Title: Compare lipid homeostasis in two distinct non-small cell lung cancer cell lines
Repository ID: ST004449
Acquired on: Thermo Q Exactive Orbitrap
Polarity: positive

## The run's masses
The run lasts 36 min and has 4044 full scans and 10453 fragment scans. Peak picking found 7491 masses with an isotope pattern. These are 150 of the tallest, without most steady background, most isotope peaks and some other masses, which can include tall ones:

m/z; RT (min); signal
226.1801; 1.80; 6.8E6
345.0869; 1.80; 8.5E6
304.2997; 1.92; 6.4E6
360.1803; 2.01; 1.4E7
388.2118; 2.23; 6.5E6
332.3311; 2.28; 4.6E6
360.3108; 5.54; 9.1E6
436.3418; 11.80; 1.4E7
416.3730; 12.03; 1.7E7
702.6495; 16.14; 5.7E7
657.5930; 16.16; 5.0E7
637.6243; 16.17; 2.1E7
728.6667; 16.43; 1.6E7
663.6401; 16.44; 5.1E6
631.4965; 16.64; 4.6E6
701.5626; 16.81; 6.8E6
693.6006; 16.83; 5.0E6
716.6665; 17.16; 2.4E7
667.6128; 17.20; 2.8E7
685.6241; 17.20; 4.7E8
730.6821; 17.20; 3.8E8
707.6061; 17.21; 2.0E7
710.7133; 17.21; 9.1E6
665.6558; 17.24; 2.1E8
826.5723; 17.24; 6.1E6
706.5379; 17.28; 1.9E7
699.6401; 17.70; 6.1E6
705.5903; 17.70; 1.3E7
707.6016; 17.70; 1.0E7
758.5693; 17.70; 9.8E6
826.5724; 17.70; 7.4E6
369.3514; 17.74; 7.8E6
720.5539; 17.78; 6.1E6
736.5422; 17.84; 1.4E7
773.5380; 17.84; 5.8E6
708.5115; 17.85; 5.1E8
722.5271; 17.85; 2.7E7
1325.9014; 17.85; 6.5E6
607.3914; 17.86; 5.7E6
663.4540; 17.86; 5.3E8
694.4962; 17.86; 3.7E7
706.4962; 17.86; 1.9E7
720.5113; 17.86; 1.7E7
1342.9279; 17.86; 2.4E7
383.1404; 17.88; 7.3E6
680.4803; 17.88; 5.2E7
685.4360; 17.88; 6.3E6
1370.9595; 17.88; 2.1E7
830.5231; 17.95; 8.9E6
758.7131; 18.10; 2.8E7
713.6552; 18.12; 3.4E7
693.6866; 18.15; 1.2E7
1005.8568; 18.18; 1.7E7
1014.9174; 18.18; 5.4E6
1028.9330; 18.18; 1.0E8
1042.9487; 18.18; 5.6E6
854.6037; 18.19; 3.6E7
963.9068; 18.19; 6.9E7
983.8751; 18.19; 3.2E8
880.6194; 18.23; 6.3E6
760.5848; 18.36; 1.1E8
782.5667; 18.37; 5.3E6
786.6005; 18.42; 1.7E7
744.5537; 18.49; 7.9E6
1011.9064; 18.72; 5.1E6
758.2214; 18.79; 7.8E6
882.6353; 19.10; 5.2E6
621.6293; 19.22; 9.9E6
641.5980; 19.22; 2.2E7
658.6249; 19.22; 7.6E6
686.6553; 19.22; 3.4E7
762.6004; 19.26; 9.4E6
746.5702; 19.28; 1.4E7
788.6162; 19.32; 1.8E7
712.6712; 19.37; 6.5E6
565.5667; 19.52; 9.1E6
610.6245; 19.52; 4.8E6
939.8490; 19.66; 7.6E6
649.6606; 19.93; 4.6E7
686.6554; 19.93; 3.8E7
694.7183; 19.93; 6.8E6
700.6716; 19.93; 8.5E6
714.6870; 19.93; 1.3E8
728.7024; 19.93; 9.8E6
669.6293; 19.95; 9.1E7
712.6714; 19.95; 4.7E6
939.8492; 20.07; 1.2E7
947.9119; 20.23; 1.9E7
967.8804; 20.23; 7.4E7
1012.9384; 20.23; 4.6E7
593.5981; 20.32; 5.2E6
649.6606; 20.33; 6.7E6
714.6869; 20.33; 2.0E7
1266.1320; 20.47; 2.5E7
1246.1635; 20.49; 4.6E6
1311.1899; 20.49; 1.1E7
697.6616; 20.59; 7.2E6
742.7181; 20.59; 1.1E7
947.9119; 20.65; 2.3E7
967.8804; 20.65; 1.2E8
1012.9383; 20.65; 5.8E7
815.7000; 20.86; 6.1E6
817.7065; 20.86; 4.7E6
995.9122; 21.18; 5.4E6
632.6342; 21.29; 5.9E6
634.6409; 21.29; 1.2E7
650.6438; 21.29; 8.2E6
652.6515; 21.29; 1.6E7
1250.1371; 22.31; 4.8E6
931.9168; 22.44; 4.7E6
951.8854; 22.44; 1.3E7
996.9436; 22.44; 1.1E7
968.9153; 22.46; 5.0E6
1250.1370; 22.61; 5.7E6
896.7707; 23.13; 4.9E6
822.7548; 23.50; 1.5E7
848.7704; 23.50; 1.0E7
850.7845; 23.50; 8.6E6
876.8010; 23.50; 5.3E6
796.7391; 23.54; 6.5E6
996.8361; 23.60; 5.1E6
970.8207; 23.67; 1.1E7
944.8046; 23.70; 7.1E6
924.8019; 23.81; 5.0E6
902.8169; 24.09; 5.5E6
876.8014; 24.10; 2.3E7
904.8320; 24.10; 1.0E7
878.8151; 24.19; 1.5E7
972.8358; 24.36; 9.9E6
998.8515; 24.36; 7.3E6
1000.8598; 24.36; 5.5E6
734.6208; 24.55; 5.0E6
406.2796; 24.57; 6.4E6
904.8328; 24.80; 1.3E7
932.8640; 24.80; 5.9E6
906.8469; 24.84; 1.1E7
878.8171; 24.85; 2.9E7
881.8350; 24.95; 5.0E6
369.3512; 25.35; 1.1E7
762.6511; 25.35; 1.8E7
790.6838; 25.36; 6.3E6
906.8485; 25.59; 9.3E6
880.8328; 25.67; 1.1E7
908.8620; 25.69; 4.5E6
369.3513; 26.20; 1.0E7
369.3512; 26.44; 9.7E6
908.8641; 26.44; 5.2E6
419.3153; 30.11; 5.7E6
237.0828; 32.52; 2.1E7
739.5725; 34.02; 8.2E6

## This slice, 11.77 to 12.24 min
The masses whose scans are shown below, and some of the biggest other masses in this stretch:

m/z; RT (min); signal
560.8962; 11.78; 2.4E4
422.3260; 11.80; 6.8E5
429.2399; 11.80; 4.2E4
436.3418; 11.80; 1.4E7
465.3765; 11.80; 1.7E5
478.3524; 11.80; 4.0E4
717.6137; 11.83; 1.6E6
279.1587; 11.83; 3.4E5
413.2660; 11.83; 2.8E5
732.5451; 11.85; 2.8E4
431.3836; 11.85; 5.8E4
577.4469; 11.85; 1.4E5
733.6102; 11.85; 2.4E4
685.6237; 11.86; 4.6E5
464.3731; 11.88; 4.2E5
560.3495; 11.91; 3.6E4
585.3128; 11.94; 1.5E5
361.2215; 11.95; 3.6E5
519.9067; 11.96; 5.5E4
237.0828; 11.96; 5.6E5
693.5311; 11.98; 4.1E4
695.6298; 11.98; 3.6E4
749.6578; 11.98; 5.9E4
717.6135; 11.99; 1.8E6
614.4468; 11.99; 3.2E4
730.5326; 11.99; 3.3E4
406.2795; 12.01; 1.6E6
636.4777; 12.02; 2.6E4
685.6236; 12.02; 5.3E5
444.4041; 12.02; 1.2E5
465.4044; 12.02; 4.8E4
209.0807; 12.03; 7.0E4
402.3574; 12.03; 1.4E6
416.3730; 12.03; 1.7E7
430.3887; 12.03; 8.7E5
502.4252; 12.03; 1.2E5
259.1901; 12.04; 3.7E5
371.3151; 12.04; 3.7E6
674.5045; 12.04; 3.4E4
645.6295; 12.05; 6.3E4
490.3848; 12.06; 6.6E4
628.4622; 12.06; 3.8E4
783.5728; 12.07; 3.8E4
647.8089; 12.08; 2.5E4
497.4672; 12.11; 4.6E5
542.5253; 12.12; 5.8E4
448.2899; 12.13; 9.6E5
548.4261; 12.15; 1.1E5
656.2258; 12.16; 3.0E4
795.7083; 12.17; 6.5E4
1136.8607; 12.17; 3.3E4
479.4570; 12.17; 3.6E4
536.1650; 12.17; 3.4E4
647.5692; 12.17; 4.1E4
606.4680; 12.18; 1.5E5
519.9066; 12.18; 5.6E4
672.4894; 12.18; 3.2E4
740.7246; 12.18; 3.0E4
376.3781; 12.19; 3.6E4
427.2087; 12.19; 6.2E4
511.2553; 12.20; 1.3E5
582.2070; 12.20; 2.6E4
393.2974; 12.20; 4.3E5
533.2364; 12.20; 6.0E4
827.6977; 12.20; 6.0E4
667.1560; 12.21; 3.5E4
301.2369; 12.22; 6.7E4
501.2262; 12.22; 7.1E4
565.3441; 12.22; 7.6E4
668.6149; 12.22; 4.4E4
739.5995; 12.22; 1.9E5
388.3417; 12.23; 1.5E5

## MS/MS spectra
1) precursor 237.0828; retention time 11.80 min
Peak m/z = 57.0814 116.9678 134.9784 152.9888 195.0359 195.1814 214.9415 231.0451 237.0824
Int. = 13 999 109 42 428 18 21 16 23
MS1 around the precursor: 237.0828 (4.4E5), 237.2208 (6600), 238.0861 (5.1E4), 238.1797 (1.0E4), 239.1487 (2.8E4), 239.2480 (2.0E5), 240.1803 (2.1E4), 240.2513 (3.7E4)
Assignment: Likely inorganic or metal-containing ion.

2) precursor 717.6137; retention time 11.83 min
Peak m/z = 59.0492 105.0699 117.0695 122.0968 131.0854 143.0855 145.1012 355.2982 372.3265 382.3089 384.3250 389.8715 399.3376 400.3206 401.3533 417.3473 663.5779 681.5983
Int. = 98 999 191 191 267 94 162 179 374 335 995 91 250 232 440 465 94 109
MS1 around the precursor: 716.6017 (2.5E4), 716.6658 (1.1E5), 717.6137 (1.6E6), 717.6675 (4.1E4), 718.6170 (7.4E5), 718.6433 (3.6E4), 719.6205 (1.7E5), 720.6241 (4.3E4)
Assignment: By mass alone: 145.1012 C11H13+, 143.0855 C11H11+, 131.0854 C10H11+, 122.0968 C8H12N+, 117.0695 C9H9+, 105.0699 C8H9+, 59.0492 C3H7O+. Candidate ion formulas, none certain: C44H81N2O5+, score 0.48.

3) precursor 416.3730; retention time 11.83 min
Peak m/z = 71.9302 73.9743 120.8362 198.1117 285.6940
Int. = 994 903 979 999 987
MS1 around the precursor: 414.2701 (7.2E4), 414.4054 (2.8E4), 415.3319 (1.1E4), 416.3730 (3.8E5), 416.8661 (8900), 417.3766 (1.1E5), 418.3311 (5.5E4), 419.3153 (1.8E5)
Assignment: Tentative composition C24H50NO4+. Much of the strong signal is not assigned to this ion.

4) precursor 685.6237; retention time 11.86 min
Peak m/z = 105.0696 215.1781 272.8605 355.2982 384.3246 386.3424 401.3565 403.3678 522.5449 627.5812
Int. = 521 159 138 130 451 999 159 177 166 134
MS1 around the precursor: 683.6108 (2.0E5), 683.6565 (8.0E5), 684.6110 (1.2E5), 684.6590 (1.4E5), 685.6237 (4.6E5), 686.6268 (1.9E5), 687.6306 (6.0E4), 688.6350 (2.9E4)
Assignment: C44H81N2O3+; most likely C44H80N2O3 as [M+H]+. No structure assigned.
Peaks: 627.5812: C41H75N2O2+ | 403.3678: C26H47N2O+ | 386.3424: C26H44NO+ | 384.3246: C26H42NO+ | 355.2982: C25H39O+ | 105.0696: C8H9+

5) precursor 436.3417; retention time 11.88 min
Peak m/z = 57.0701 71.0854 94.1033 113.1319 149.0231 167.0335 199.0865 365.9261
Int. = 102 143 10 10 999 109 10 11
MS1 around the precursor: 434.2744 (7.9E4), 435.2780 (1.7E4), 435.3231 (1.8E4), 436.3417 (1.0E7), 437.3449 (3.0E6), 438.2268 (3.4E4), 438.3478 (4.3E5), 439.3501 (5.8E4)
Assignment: C26H46NO4+; most likely C26H42O4 as [M+NH4]+. No structure assigned. Class: Benzene and substituted derivatives.
Peaks: 167.0335: C8H7O4+ | 149.0231: C8H5O3+ | 71.0854: C5H11+ | 57.0701: C4H9+
Ranked candidates for C26H42O4 [M+NH4]+: Dinonyl phthalate, CCCCCCCCCOC(=O)c1ccccc1C(=O)OCCCCCCCCC: 11% | Octyl decyl phthalate, CCCCCCCCCCOC(=O)c1ccccc1C(=O)OCCCCCCCC: 5% | 1-O-heptyl 2-O-undecyl benzene-1,2-dicarboxylate, CCCCCCCCCCCOC(=O)c1ccccc1C(=O)OCCCCCCC: 4% | bis(2-ethylheptyl) benzene-1,2-dicarboxylate, CCCCCC(CC)COC(=O)c1ccccc1C(=O)OCC(CC)CCCCC: 3% | something else: 77%

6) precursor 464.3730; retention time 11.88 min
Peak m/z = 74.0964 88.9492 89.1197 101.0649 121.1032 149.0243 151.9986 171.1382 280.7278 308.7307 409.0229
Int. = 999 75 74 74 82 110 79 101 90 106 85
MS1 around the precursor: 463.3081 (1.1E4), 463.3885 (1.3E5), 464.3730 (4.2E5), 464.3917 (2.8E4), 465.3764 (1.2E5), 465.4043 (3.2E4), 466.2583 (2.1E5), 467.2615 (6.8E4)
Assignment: Tentative composition C28H50NO4+. A better scan would help confirm this.
Peaks: 171.1382: C10H19O2+ | 74.0964: C4H12N+

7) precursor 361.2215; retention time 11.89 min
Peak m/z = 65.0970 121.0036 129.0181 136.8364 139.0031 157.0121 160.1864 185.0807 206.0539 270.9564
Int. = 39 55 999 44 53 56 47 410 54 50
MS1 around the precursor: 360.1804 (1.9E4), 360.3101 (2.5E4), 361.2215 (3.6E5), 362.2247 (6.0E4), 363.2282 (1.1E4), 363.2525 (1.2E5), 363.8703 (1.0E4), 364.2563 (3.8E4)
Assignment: Likely Tributyl citrate, CCCCOC(=O)CC(O)(CC(=O)OCCCC)C(=O)OCCCC or a close isomer (C18H32O7, [M+H]+). Class: Carboxylic acids and derivatives.
Peaks: 185.0807: C9H13O4+ | 157.0121: C6H5O5+ | 129.0181: C5H5O4+
Ranked candidates for C18H32O7 [M+H]+: Tributyl citrate, CCCCOC(=O)CC(O)(CC(=O)OCCCC)C(=O)OCCCC: 40% | tris(2-methylpropyl) 2-hydroxypropane-1,2,3-tricarboxylate, CC(C)COC(=O)CC(O)(CC(=O)OCC(C)C)C(=O)OCC(C)C: 5% | something else: 55%

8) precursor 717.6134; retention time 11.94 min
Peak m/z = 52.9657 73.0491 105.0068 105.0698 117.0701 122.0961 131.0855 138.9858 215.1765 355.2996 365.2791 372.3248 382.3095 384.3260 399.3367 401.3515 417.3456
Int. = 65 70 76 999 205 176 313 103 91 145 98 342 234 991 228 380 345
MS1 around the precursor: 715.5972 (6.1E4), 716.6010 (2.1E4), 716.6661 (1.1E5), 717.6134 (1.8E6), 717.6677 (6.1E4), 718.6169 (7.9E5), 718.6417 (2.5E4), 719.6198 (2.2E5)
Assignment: Candidate ion formulas, none certain: C44H81N2O5+, score 0.67. Under C44H81N2O5+: assigned product ions: 417.3456 C26H45N2O2+, 401.3515 C26H45N2O+, 399.3367 C26H43N2O+, 384.3260 C26H42NO+, 382.3095 C26H40NO+, 372.3248 C25H42NO+, 365.2791 C21H37N2O3+, 355.2996 C25H39O+, 131.0855 C10H11+, 122.0961 C8H12N+, 117.0701 C9H9+, 105.0698 C8H9+.

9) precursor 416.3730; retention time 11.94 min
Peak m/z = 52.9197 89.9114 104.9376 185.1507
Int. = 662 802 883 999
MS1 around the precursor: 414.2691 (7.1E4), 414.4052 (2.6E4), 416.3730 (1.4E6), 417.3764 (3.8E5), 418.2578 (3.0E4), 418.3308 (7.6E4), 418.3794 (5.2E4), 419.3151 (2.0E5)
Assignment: Tentative composition C24H50NO4+. Much of the strong signal is not assigned to this ion.

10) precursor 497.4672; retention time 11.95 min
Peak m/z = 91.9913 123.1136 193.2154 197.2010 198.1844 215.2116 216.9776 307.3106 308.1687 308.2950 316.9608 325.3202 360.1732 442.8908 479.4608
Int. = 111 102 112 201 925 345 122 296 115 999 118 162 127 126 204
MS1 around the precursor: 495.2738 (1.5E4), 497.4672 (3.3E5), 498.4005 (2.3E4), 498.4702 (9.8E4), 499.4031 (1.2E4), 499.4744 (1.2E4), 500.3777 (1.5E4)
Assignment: C30H61N2O3+; most likely C30H60N2O3 as [M+H]+. No structure assigned.
Peaks: 325.3202: C20H41N2O+ | 308.2950: C20H38NO+ | 307.3106: C20H39N2+ | 215.2116: C12H27N2O+ | 198.1844: C12H24NO+ | 197.2010: C12H25N2+
Ranked candidates for C30H60N2O3 [M+H]+: N-[2-(decanoylamino)ethyl]-12-hydroxyoctadecanamide, CCCCCCCCCC(=O)NCCNC(=O)CCCCCCCCCCC(O)CCCCCC: 48% | something else: 52%

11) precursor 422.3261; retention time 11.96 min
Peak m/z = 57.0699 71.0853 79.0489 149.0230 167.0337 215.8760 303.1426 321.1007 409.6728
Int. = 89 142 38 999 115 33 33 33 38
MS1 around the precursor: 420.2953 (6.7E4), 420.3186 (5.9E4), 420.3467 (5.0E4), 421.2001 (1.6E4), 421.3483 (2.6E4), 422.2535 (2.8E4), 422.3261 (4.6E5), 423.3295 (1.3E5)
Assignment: C25H44NO4+; most likely C25H40O4 as [M+NH4]+. No structure assigned.
Peaks: 167.0337: C8H7O4+ | 149.0230: C8H5O3+ | 71.0853: C5H11+ | 57.0699: C4H9+

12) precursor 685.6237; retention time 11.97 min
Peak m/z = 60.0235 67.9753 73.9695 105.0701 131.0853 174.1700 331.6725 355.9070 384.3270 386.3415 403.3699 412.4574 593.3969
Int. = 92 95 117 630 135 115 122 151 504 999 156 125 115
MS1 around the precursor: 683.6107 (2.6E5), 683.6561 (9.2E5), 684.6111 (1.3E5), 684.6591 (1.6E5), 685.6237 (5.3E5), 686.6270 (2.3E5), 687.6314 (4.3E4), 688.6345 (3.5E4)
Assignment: C44H81N2O3+; most likely C44H80N2O3 as [M+H]+. No structure assigned. A better scan would help confirm this.
Peaks: 386.3415: C26H44NO+ | 384.3270: C26H42NO+ | 131.0853: C10H11+ | 105.0701: C8H9+
Ranked candidates for C44H80N2O3 [M+H]+: CCCCCCCCCCCCCCCCCC(=O)NCc1cccc(CNC(=O)CCCCCCCCCCC(O)CCCCCC)c1: 22% | something else: 78%

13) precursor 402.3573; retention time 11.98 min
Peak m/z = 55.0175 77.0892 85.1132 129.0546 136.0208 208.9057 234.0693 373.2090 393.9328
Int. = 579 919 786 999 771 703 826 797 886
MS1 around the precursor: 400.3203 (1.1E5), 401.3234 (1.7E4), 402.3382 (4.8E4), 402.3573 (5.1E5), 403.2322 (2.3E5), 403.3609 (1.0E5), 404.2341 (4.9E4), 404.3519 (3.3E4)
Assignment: Composition C23H48NO4+; not identified further. A better scan would help confirm this. Much of the strong signal is not assigned to this ion.

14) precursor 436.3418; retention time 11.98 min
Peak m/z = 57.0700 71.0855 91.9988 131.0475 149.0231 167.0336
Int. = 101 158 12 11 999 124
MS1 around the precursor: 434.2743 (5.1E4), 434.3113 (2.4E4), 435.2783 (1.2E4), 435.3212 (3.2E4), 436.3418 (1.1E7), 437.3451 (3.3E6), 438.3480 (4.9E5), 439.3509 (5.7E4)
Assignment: C26H46NO4+; most likely C26H42O4 as [M+NH4]+. No structure assigned.
Peaks: 167.0336: C8H7O4+ | 149.0231: C8H5O3+ | 71.0855: C5H11+ | 57.0700: C4H9+
Ranked candidates for C26H42O4 [M+NH4]+: Dinonyl phthalate, CCCCCCCCCOC(=O)c1ccccc1C(=O)OCCCCCCCCC: 11% | Octyl decyl phthalate, CCCCCCCCCCOC(=O)c1ccccc1C(=O)OCCCCCCCC: 5% | 1-O-heptyl 2-O-undecyl benzene-1,2-dicarboxylate, CCCCCCCCCCCOC(=O)c1ccccc1C(=O)OCCCCCCC: 4% | bis(2-ethylheptyl) benzene-1,2-dicarboxylate, CCCCCC(CC)COC(=O)c1ccccc1C(=O)OCC(CC)CCCCC: 3% | something else: 77%

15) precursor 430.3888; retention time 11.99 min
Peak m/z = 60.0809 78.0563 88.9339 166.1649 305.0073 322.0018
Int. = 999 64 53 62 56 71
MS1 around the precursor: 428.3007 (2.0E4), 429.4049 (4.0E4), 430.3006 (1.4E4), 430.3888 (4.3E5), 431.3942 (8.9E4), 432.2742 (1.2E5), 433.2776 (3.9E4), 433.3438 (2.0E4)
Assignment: Tentative composition C25H52NO4+.
Peaks: 60.0809: C3H10N+

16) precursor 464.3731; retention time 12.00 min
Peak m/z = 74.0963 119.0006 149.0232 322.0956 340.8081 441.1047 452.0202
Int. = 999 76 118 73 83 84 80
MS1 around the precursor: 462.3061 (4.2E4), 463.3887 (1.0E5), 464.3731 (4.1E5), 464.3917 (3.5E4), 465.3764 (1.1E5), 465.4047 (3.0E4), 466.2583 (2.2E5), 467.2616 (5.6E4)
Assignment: Tentative composition C28H50NO4+. A better scan would help confirm this.
Peaks: 149.0232: C8H5O3+ | 74.0963: C4H12N+

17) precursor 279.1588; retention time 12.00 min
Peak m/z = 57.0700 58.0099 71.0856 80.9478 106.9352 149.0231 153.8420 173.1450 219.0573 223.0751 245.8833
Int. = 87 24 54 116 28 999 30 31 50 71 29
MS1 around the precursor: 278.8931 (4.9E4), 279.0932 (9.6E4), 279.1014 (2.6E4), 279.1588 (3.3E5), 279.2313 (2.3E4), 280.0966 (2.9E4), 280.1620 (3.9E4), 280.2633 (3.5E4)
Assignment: Candidate ion formulas, none certain: C16H23O4+, score 0.53. If right, neutral C16H22O4, [M+H]+. Under C16H23O4+: fragments: 149.0231 C8H5O3+, 71.0856 C5H11+, 57.0700 C4H9+.

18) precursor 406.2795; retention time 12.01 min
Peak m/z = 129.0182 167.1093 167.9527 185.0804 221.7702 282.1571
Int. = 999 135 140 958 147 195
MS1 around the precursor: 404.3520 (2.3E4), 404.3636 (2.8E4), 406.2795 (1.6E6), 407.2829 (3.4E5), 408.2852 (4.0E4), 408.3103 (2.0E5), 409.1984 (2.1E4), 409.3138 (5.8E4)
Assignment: C20H40NO7+; most likely C20H36O7 as [M+NH4]+. No structure assigned. A better scan would help confirm this.
Peaks: 185.0804: C9H13O4+ | 129.0182: C5H5O4+
Ranked candidates for C20H36O7 [M+NH4]+: CCCCCCOC(=O)C(O)(CC(=O)OCCCC)CC(=O)OCCCC: 25% | CCCCCCOC(=O)CC(O)(CC(=O)OCCCC)C(=O)OCCCC (in silico): 13% | tributyl 2-ethoxypropane-1,2,3-tricarboxylate, CCCCOC(=O)CC(CC(=O)OCCCC)(OCC)C(=O)OCCCC: 3% | something else: 59%

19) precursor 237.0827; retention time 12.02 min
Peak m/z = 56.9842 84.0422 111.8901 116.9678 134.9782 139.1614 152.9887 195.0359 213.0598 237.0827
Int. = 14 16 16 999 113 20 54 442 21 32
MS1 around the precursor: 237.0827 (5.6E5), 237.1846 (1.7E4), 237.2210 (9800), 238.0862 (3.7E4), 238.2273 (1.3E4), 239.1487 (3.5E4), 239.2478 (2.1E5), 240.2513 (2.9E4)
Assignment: Likely inorganic or metal-containing ion.

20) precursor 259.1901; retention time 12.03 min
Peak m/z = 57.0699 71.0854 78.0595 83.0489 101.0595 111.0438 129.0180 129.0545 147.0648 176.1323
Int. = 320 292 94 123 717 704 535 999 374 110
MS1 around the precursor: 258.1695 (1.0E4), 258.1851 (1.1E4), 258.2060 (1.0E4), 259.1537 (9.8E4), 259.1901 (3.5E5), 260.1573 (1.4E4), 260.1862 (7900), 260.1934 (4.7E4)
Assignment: Likely Mono(2-ethylhexyl) adipate, CCCCC(CC)COC(=O)CCCCC(=O)O or a close isomer (C14H26O4, [M+H]+). Class: Fatty Acyls.
Peaks: 147.0648: C6H11O4+ | 129.0545: C6H9O3+ | 111.0438: C6H7O2+ | 101.0595: C5H9O2+ | 83.0489: C5H7O+ | 71.0854: C5H11+ | 57.0699: C4H9+
Ranked candidates for C14H26O4 [M+H]+: Mono(2-ethylhexyl) adipate, CCCCC(CC)COC(=O)CCCCC(=O)O: 40% | Diisobutyl adipate, CC(C)COC(=O)CCCCC(=O)OCC(C)C: 4% | something else: 56%

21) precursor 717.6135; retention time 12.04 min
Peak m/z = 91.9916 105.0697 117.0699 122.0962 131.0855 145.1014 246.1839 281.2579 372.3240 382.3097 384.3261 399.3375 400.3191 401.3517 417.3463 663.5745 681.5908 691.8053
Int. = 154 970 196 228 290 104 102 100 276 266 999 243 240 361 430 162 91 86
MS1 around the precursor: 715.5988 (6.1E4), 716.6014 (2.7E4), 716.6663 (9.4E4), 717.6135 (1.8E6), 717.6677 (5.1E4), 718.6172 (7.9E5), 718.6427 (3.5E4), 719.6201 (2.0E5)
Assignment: Candidate ion formulas, none certain: C44H81N2O5+, score 0.79. Under C44H81N2O5+: fragment formulas: 681.5908 C44H77N2O3+, 417.3463 C26H45N2O2+, 401.3517 C26H45N2O+, 400.3191 C26H42NO2+, 399.3375 C26H43N2O+, 384.3261 C26H42NO+, 382.3097 C26H40NO+, 281.2579 C17H33N2O+, 145.1014 C11H13+, 131.0855 C10H11+, 122.0962 C8H12N+, 117.0699 C9H9+, 105.0697 C8H9+.

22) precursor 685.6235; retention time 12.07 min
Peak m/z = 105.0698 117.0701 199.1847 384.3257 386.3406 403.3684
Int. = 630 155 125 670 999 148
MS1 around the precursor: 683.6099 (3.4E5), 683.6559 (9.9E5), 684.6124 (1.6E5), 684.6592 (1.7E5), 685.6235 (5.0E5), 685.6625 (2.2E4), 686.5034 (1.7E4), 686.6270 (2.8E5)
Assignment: C44H81N2O3+; most likely C44H80N2O3 as [M+H]+. No structure assigned. Class: Fatty Acyls. A better scan would help confirm this.
Peaks: 403.3684: C26H47N2O+ | 386.3406: C26H44NO+ | 384.3257: C26H42NO+ | 117.0701: C9H9+ | 105.0698: C8H9+
Ranked candidates for C44H80N2O3 [M+H]+: CCCCCCCCCCCCCCCCCC(=O)NCc1cccc(CNC(=O)CCCCCCCCCCC(O)CCCCCC)c1: 22% | something else: 78%

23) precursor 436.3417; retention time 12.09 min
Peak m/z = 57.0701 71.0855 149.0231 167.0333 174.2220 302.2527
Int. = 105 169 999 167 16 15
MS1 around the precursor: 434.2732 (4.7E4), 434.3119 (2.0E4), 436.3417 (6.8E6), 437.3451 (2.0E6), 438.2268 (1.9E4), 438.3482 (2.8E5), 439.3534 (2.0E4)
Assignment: C26H46NO4+; most likely C26H42O4 as [M+NH4]+. No structure assigned.
Peaks: 167.0333: C8H7O4+ | 149.0231: C8H5O3+ | 71.0855: C5H11+ | 57.0701: C4H9+
Ranked candidates for C26H42O4 [M+NH4]+: Dinonyl phthalate, CCCCCCCCCOC(=O)c1ccccc1C(=O)OCCCCCCCCC: 11% | Octyl decyl phthalate, CCCCCCCCCCOC(=O)c1ccccc1C(=O)OCCCCCCCC: 5% | 1-O-heptyl 2-O-undecyl benzene-1,2-dicarboxylate, CCCCCCCCCCCOC(=O)c1ccccc1C(=O)OCCCCCCC: 4% | bis(2-ethylheptyl) benzene-1,2-dicarboxylate, CCCCCC(CC)COC(=O)c1ccccc1C(=O)OCC(CC)CCCCC: 3% | something else: 77%

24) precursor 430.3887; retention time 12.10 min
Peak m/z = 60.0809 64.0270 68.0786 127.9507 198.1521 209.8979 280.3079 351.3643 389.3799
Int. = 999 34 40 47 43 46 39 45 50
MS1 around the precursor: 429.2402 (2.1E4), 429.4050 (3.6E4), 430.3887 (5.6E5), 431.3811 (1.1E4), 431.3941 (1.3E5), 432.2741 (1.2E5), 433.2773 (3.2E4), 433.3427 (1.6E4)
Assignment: Tentative composition C25H52NO4+.
Peaks: 60.0809: C3H10N+

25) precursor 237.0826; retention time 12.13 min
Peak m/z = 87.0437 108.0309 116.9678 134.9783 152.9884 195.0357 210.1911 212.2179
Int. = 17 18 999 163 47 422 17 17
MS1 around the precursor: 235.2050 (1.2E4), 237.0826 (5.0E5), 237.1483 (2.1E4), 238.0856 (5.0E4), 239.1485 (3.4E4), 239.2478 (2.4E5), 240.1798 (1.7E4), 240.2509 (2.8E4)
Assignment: Likely inorganic or metal-containing ion.

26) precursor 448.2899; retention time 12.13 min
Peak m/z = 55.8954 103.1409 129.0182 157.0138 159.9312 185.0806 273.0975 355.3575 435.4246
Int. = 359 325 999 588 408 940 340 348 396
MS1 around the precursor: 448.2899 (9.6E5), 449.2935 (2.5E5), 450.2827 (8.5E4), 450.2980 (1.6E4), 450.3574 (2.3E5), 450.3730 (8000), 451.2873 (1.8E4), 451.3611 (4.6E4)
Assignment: Tentative composition C22H42NO8+.
Peaks: 185.0806: C9H13O4+ | 157.0138: C6H5O5+ | 129.0182: C5H5O4+
Ranked candidates for C22H38O8 [M+NH4]+: 2-(2-hexadecanoyloxy-2-oxoethyl)-2-hydroxybutanedioic acid, CCCCCCCCCCCCCCCC(=O)OC(=O)CC(O)(CC(=O)O)C(=O)O: 12% | CCCCCCCCCCCCCCCC(=O)OC(O)C(O)C1OC(=O)C(O)=C1O: 3% | something else: 85%

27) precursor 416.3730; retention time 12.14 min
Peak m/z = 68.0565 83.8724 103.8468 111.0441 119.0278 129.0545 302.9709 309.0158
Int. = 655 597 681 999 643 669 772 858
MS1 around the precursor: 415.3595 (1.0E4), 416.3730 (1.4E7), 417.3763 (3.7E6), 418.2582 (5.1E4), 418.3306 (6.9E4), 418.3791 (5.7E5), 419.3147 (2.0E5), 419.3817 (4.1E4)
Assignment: Tentative composition C24H50NO4+. Much of the strong signal is not assigned to this ion.

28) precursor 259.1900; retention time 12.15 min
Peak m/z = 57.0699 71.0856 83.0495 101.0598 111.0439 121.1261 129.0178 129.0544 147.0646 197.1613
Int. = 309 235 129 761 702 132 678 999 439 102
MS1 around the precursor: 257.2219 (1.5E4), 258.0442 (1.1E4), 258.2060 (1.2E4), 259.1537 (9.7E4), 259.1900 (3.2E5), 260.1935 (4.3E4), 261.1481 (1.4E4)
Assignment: Likely Mono(2-ethylhexyl) adipate, CCCCC(CC)COC(=O)CCCCC(=O)O or a close isomer (C14H26O4, [M+H]+).
Peaks: 147.0646: C6H11O4+ | 129.0544: C6H9O3+ | 111.0439: C6H7O2+ | 101.0598: C5H9O2+ | 83.0495: C5H7O+ | 71.0856: C5H11+ | 57.0699: C4H9+
Ranked candidates for C14H26O4 [M+H]+: Mono(2-ethylhexyl) adipate, CCCCC(CC)COC(=O)CCCCC(=O)O: 40% | Diisobutyl adipate, CC(C)COC(=O)CCCCC(=O)OCC(C)C: 4% | something else: 56%

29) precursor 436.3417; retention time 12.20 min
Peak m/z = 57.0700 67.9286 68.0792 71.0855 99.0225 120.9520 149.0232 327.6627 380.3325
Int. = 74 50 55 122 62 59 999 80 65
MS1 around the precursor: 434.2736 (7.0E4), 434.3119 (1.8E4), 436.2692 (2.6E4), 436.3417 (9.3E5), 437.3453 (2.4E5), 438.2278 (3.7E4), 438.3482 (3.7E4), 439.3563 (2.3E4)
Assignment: Likely Diisononyl phthalate, CC(C)CCCCCCOC(=O)c1ccccc1C(=O)OCCCCCCC(C)C or a close isomer (C26H42O4, [M+NH4]+).
Peaks: 149.0232: C8H5O3+ | 71.0855: C5H11+ | 57.0700: C4H9+
Ranked candidates for C26H42O4 [M+NH4]+: Diisononyl phthalate, CC(C)CCCCCCOC(=O)c1ccccc1C(=O)OCCCCCCC(C)C: 39% | Bis(3,5,5-trimethylhexyl) phthalate, CC(CCOC(=O)c1ccccc1C(=O)OCCC(C)CC(C)(C)C)CC(C)(C)C: 6% | Dinonyl phthalate, CCCCCCCCCOC(=O)c1ccccc1C(=O)OCCCCCCCCC: 4% | something else: 51%

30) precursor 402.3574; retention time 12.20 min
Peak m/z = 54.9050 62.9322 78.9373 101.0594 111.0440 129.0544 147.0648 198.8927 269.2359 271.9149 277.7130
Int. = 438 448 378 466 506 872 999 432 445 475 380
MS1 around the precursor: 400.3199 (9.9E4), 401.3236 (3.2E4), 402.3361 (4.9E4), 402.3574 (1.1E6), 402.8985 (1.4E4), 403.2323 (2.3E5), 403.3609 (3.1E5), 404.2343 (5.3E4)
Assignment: C23H48NO4+; most likely C23H44O4 as [M+NH4]+. No structure assigned.

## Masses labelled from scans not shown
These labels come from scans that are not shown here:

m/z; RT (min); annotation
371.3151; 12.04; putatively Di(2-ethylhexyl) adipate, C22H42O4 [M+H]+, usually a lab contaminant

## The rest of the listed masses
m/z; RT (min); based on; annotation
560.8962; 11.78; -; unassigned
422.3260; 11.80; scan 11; probably C25H40O4 [M+NH4]+
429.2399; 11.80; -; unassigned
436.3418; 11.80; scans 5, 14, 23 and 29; likely Diisononyl phthalate or an isomer, C26H42O4 [M+NH4]+, usually a lab contaminant
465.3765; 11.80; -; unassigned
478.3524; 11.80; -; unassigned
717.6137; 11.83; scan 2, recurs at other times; unassigned (perhaps background, or a peak's tail)
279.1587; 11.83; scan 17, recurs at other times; unassigned (perhaps background, or a peak's tail)
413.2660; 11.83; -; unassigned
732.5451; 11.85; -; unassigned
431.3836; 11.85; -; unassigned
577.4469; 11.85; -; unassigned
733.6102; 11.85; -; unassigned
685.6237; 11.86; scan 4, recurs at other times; probably C44H80N2O3 [M+H]+ (perhaps background, or a peak's tail)
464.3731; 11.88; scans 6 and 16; tentatively C28H50NO4+
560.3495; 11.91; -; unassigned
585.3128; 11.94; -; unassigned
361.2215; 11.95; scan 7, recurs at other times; likely Tributyl citrate or an isomer, C18H32O7 [M+H]+, usually a lab contaminant (perhaps background, or a peak's tail)
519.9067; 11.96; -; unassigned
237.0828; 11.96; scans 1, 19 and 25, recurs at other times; probably an inorganic or metal-containing ion (perhaps background, or a peak's tail)
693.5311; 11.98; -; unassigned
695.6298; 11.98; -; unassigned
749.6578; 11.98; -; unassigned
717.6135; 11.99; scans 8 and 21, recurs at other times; unassigned (perhaps background, or a peak's tail)
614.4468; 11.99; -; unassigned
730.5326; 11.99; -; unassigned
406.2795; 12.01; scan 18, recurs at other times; probably C20H36O7 [M+NH4]+ (perhaps background, or a peak's tail)
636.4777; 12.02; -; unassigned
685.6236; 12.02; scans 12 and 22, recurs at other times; probably C44H80N2O3 [M+H]+ (perhaps background, or a peak's tail)
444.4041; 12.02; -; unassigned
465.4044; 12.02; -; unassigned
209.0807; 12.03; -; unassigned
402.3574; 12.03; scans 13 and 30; probably C23H44O4 [M+NH4]+
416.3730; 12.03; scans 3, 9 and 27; tentatively C24H50NO4+ (the spectrum may be mixed)
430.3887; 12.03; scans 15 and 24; tentatively C25H52NO4+
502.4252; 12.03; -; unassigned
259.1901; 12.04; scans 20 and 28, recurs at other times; likely Mono(2-ethylhexyl) adipate or an isomer, C14H26O4 [M+H]+, usually a lab contaminant (perhaps background, or a peak's tail)
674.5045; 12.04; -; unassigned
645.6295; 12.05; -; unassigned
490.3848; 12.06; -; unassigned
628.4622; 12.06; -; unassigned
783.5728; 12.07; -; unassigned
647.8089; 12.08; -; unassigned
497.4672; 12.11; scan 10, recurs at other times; probably C30H60N2O3 [M+H]+ (perhaps background, or a peak's tail)
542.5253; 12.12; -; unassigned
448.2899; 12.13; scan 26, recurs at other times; tentatively C22H42NO8+ (perhaps background, or a peak's tail)
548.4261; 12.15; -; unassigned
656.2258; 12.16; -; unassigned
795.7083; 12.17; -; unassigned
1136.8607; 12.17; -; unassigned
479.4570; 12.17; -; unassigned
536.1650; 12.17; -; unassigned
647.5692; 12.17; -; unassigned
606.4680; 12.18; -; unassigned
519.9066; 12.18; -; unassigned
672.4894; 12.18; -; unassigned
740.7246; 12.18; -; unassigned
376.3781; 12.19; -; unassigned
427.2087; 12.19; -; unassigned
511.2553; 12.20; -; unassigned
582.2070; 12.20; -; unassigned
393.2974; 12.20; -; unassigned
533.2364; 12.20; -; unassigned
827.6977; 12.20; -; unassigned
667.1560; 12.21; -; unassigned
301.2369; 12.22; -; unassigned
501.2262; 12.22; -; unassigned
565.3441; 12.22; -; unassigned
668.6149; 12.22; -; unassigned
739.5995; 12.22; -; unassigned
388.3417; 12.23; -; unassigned